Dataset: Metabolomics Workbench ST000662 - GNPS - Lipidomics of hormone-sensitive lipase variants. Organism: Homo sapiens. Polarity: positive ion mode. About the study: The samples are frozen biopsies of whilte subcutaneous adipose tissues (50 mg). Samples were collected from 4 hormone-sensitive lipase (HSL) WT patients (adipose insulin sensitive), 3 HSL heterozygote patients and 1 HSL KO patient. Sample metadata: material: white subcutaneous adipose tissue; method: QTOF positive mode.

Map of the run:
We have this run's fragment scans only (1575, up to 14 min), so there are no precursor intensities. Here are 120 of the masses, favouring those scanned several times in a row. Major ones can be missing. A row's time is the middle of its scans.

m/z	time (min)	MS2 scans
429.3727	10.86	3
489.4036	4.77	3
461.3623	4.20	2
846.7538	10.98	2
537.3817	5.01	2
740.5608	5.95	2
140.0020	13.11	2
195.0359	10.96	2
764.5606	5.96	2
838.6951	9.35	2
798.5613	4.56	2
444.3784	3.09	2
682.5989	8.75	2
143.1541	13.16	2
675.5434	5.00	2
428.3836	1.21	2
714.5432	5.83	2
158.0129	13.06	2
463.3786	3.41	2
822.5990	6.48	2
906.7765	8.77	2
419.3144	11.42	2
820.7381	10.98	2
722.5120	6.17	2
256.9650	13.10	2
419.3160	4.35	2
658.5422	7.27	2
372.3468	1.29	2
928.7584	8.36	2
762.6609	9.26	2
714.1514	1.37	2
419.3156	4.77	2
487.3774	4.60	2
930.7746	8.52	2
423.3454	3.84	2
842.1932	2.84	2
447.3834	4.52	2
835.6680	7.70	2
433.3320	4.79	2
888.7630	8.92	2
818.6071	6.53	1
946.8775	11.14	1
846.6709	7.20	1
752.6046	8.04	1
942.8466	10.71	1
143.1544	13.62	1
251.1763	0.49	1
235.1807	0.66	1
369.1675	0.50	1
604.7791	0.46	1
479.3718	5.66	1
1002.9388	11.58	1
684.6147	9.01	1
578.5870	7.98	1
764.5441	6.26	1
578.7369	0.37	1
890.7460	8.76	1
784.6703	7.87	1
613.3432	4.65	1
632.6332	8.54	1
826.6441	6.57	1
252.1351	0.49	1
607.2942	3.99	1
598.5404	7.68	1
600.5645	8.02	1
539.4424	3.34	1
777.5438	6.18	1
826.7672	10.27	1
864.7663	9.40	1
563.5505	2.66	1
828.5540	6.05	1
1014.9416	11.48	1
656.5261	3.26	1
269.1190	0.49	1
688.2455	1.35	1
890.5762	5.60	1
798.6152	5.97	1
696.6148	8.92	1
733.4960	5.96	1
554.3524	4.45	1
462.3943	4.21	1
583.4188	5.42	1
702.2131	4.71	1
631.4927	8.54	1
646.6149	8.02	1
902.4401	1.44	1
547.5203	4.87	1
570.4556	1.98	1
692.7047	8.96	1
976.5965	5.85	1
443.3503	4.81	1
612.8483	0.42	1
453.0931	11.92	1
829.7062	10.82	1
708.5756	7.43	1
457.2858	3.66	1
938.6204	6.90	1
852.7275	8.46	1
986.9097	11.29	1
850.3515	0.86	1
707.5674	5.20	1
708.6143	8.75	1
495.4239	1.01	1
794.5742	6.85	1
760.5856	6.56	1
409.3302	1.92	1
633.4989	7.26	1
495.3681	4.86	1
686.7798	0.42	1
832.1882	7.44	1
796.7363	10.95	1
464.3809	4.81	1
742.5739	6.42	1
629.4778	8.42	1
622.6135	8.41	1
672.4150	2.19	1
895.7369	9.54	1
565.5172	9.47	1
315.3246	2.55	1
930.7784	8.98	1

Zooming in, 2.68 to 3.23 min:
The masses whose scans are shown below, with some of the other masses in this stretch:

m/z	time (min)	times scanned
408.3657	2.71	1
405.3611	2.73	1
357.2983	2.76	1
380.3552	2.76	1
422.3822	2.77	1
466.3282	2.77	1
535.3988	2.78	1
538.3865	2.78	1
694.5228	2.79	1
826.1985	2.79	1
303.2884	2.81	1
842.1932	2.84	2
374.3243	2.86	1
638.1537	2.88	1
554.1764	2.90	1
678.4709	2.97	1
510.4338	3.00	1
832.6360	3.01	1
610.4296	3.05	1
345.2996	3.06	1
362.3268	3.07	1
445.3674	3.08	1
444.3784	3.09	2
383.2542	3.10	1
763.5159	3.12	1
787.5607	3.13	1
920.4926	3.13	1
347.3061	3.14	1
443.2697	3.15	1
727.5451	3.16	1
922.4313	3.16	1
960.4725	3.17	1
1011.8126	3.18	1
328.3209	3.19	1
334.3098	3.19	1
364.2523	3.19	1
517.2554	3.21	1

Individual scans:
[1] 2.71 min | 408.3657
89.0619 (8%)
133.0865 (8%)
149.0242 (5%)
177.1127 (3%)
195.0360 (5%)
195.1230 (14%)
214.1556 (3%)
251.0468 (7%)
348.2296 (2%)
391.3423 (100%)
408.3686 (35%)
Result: Tentatively 2-[2-[2-(2-tetradecoxyethoxy)ethoxy]ethoxy]ethanol, CCCCCCCCCCCCCCOCCOCCOCCOCCO or a related isomer (C22H46O5, [M+NH4]+). Confidence 0.59. Class: Organooxygen compounds.
Peak formulas, by exact mass:
195.1230 C8H19O5+
391.3423 C22H47O5+ (loss of NH3)
408.3686 C22H50NO5+ (precursor)

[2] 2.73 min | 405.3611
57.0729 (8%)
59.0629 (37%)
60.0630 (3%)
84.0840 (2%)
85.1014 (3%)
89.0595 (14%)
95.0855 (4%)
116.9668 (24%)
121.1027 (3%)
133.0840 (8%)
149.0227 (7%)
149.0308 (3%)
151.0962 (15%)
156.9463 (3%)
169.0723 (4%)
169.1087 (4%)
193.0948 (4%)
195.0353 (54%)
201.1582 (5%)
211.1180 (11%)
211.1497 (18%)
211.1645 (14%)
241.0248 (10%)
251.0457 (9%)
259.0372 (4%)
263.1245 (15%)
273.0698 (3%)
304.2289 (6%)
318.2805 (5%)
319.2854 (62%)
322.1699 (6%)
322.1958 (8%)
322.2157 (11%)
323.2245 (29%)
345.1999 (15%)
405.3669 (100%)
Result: Fragments with one fitting formula: 95.0855 C7H11+, 89.0595 C4H9O2+, 85.1014 C6H13+. No confident formula. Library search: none.

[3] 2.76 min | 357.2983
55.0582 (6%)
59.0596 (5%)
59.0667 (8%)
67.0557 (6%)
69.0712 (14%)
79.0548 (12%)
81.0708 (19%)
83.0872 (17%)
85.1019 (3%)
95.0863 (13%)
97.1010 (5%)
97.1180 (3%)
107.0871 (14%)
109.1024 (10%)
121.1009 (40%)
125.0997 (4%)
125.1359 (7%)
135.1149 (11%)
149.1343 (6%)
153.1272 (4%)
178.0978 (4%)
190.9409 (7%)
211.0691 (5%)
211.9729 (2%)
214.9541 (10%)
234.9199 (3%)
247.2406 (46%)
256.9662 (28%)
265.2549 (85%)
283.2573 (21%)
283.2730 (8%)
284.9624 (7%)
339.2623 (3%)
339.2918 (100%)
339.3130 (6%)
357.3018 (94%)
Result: Ion formula C21H41O4+; adduct and structure open. A better scan would help confirm this.

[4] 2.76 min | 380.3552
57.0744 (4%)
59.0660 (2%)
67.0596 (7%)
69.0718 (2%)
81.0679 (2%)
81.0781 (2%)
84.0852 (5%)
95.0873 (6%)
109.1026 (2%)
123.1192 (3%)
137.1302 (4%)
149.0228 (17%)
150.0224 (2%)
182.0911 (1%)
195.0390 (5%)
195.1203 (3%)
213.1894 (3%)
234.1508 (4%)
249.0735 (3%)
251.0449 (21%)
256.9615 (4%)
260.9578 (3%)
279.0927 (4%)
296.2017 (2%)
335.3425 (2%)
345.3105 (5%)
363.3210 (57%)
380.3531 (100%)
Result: Ion formula probably C24H46NO2+. A better scan would help confirm this.

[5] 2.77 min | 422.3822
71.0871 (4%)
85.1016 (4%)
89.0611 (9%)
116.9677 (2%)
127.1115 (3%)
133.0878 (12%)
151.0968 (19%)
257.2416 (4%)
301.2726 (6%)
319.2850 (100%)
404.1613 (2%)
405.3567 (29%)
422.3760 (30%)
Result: Ion C23H52NO5+, likely [M+NH4]+ of C23H48O5; structure open. Confidence 0.97. Class: Organooxygen compounds.
Peak formulas, by exact mass:
85.1016 C6H13+
151.0968 C6H15O4+
319.2850 C18H39O4+
405.3567 C23H49O5+ (loss of NH3)

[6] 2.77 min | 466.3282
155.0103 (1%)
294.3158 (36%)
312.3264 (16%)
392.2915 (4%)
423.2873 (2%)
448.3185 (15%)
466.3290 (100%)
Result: Ion C23H49NO6P+, likely [M+H]+ of C23H48NO6P; structure open. Confidence 0.98. Class: Glycerophospholipids.
Peak formulas, by exact mass:
155.0103 C3H8O5P+
294.3158 C20H40N+
312.3264 C20H42NO+
392.2915 C20H43NO4P+ (loss of C3H6O2)
423.2873 C21H44O6P+ (loss of C2H5N)
448.3185 C23H47NO5P+ (loss of H2O)
466.3290 C23H49NO6P+ (precursor)

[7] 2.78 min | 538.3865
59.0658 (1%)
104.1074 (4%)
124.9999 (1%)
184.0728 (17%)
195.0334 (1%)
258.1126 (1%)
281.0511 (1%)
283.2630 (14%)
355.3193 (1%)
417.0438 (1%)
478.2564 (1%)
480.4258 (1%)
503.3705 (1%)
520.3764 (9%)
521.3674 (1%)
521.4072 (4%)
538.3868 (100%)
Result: Fragments are those of a lysophosphatidylcholine. Mass fits LPC 19:0, C27H56NO7P, as [M+H]+.
Peak formulas, by exact mass:
104.1074 C5H14NO+
124.9999 C2H6O4P+
184.0728 C5H15NO4P+
283.2630 C18H35O2+
355.3193 C22H43O3+
520.3764 C27H55NO6P+ (loss of H2O)
538.3868 C27H57NO7P+ (precursor)

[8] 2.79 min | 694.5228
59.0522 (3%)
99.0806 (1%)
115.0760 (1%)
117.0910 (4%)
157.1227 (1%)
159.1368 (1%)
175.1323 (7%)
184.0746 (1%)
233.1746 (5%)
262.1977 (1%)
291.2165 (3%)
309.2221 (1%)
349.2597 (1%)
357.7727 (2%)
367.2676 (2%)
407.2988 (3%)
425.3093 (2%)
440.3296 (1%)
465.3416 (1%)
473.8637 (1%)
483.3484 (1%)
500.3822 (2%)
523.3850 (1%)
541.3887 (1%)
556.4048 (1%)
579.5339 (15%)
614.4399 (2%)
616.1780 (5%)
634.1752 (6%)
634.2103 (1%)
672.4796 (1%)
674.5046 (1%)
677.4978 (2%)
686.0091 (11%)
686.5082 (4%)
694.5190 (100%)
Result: Precursor loses NH3 to 677.4978. Fragments with one fitting formula: 115.0760 C6H11O2+. No confident formula. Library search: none.

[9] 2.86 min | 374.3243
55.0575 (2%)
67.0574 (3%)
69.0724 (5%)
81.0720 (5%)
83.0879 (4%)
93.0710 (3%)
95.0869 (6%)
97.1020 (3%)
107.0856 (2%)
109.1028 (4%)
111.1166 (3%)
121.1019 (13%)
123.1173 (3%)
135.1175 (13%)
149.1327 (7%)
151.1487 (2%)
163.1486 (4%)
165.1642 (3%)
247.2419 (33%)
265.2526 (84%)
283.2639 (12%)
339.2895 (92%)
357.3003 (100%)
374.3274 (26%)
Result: Lipid MG 18:1 (C21H40O4, [M+NH4]+); chains and positions are not fixed. Confidence 0.91.
Peak formulas, by exact mass:
121.1019 C9H13+
135.1175 C10H15+
149.1327 C11H17+
247.2419 C18H31+
265.2526 C18H33O+
283.2639 C18H35O2+ (loss of C3H9NO2)
339.2895 C21H39O3+ (loss of H2O + NH3)
357.3003 C21H41O4+ (loss of NH3)
374.3274 C21H44NO4+ (precursor)

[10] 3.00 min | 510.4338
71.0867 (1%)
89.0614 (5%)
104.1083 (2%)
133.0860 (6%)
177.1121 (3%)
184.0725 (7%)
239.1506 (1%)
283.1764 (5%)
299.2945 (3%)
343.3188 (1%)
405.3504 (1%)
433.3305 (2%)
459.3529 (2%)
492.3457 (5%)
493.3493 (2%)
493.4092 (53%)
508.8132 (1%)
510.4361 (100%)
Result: Ion C27H60NO7+, likely [M+NH4]+ of C27H56O7; structure open. Confidence 0.97. Class: Organooxygen compounds.
Possible structures for C27H56O7 [M+NH4]+ (probability):
CCCCCCCCCCCCCCCOCCOCCOCCOCCOCCOCCO: 51%
something else: 49%
Peak formulas, by exact mass:
283.1764 C12H27O7+
493.4092 C27H57O7+ (loss of NH3)
510.4361 C27H60NO7+ (precursor)

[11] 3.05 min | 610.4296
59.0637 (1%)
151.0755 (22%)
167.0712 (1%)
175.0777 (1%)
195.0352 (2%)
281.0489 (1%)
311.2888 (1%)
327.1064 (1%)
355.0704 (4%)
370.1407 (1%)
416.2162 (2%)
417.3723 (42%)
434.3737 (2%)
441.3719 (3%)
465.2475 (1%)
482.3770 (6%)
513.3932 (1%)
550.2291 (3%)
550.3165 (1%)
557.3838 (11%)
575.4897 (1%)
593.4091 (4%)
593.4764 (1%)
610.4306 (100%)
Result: Ion C34H60NO8+, likely [M+NH4]+ of C34H56O8; structure open. Confidence 0.97. Class: Prenol lipids.
Possible structures for C34H56O8 [M+NH4]+ (probability):
Cc1c(OC2OC(C(=O)O)C(O)C(O)C2O)cc2c(c1C)OC(C)(CCCC(C)CCCC(C)CCCC(C)C)CC2 (in silico): 19%
something else: 81%
Peak formulas, by exact mass:
151.0755 C9H11O2+
417.3723 C28H49O2+
441.3719 C30H49O2+
482.3770 C32H50O3+•
557.3838 C34H53O6+ (loss of 2 H2O + NH3)
593.4091 C34H57O8+ (loss of NH3)
610.4306 C34H60NO8+ (precursor)

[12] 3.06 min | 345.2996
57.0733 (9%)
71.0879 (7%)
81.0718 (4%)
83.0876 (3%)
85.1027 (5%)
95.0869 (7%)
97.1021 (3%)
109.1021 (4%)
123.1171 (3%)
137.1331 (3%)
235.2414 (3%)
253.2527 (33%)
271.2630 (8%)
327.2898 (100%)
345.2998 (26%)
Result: Ion formula C20H41O4+; adduct and structure open. Confidence 1.00. Class: Glycerolipids.
Peak formulas, by exact mass:
253.2527 C17H33O+ (loss of C3H8O3)
271.2630 C17H35O2+ (loss of C3H6O2)
327.2898 C20H39O3+ (loss of H2O)
345.2998 C20H41O4+ (precursor)

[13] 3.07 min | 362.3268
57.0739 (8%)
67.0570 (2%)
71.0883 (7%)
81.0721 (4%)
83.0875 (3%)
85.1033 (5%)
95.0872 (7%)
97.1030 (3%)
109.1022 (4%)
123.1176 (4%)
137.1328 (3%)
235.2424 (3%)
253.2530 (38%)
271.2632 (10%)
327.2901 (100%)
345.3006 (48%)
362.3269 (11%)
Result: Probably MG 17:0, C20H40O4, as [M+NH4]+. Confidence 0.83.
Peak formulas, by exact mass:
109.1022 C8H13+
253.2530 C17H33O+
271.2632 C17H35O2+ (loss of C3H9NO2)
327.2901 C20H39O3+ (loss of H2O + NH3)
345.3006 C20H41O4+ (loss of NH3)
362.3269 C20H44NO4+ (precursor)

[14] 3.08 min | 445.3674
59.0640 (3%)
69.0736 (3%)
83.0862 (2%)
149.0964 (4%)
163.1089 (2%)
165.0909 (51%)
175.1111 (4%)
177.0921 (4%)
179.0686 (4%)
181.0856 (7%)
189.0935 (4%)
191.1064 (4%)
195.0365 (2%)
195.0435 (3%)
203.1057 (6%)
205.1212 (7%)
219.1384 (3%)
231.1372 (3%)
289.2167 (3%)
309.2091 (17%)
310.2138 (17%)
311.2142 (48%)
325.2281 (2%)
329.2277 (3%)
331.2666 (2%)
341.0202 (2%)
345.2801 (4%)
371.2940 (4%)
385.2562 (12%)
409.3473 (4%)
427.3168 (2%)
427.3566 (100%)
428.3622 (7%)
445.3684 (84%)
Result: Ion formula C29H49O3+; adduct and structure open. Confidence 1.00. Class: Prenol lipids.
Possible structures for C29H48O3 [M+H]+ (probability):
Cc1c(C)c2c(c(C)c1O)CCC(C)(CCCC(C)CCCC(C)CCCC(C)C=O)O2 (in silico): 9%
CC(C)=CCCC(C)CCCC(C)CCCC(C)(O)CCC1=C(C)C(=O)C(C)=C(C)C1=O: 3%
something else: 88%
Peak formulas, by exact mass:
165.0909 C10H13O2+
181.0856 C10H13O3+
191.1064 C12H15O2+
203.1057 C13H15O2+
205.1212 C13H17O2+
345.2801 C23H37O2+
371.2940 C25H39O2+ (loss of C4H10O)
427.3566 C29H47O2+ (loss of H2O)
445.3684 C29H49O3+ (precursor)

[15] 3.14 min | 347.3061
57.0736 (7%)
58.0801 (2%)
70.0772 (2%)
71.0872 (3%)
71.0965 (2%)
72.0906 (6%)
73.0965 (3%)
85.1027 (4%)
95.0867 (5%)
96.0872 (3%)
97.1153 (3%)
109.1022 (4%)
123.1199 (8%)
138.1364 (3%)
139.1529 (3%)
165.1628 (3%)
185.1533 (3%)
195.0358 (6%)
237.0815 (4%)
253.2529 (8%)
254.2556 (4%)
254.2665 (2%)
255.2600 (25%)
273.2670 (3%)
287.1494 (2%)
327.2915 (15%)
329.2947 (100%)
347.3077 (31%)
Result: Ion formula probably C20H41O4+. The selected precursor is its M+2 isotope peak.

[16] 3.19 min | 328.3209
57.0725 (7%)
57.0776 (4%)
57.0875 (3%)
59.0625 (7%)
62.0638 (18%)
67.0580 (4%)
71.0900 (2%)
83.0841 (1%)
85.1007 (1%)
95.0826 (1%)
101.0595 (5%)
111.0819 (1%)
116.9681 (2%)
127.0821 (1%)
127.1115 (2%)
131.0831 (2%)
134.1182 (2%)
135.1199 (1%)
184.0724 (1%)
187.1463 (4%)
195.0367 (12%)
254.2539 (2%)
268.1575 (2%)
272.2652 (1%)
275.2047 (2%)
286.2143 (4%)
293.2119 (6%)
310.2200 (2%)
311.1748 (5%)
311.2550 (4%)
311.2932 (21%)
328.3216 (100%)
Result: Tentatively NAE 18:0, CCCCCCCCCCCCCCCCCC(=O)NCCO or a related isomer (C20H41NO2, [M+H]+).

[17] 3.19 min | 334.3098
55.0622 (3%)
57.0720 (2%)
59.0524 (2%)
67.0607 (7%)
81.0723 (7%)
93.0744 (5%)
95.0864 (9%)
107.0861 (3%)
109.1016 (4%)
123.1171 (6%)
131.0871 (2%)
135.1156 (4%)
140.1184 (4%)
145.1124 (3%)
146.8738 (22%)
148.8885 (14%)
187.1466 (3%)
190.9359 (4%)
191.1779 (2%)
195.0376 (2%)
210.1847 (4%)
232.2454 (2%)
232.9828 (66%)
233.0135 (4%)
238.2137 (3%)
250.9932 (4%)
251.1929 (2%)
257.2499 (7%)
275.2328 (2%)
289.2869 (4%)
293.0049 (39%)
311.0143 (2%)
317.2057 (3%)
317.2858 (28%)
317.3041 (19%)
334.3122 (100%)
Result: Ion formula probably C22H40NO+. Much of the strong signal is not assigned to this ion.

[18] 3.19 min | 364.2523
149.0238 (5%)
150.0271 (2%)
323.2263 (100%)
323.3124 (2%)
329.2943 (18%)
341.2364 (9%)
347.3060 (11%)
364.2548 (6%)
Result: Candidate ion formulas, none certain: C18H38NO4S+, score 0.46. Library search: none.

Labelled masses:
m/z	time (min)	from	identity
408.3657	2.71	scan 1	tentatively 2-[2-[2-(2-tetradecoxyethoxy)ethoxy]ethoxy]ethanol or an isomer, C22H46O5 [M+NH4]+, usually a lab contaminant
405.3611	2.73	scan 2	unlabelled
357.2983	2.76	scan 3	probably C21H41O4+
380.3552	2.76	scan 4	tentatively C24H46NO2+
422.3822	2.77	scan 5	probably C23H48O5 [M+NH4]+
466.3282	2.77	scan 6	probably C23H48NO6P [M+H]+
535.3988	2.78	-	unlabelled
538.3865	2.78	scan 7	LPC 19:0, C27H56NO7P [M+H]+
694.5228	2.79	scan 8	unlabelled
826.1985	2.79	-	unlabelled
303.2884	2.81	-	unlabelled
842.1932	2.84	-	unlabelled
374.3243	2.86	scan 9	MG 18:1, C21H40O4 [M+NH4]+
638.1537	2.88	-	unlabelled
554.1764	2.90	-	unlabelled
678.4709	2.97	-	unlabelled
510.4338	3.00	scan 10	probably C27H56O7 [M+NH4]+
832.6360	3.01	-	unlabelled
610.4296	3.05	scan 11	probably C34H56O8 [M+NH4]+
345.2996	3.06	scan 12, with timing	probably [M+H]+ of the molecule that gives 362.3268 (likely MG 17:0)
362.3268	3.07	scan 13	likely MG 17:0, C20H40O4 [M+NH4]+
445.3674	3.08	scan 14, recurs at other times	C29H49O3+ (perhaps background, or a peak's tail)
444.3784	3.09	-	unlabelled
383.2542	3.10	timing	probably [M+K]+ of the molecule that gives 362.3268 (likely MG 17:0)
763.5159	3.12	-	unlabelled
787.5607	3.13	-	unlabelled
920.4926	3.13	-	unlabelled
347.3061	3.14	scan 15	perhaps an isotope peak of C20H41O4+
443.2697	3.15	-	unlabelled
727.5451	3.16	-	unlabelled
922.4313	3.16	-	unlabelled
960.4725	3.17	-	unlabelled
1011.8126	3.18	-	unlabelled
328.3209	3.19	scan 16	tentatively NAE 18:0 or an isomer, C20H41NO2 [M+H]+
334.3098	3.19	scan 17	tentatively C22H40NO+ (the spectrum may be mixed)
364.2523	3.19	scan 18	unlabelled
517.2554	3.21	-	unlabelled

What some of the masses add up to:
- At 3.07 min, 3 masses probably come from one molecule, likely MG 17:0 (C20H40O4): 362.3268 [M+NH4]+, 345.2996 [M+H]+ and 383.2542 [M+K]+.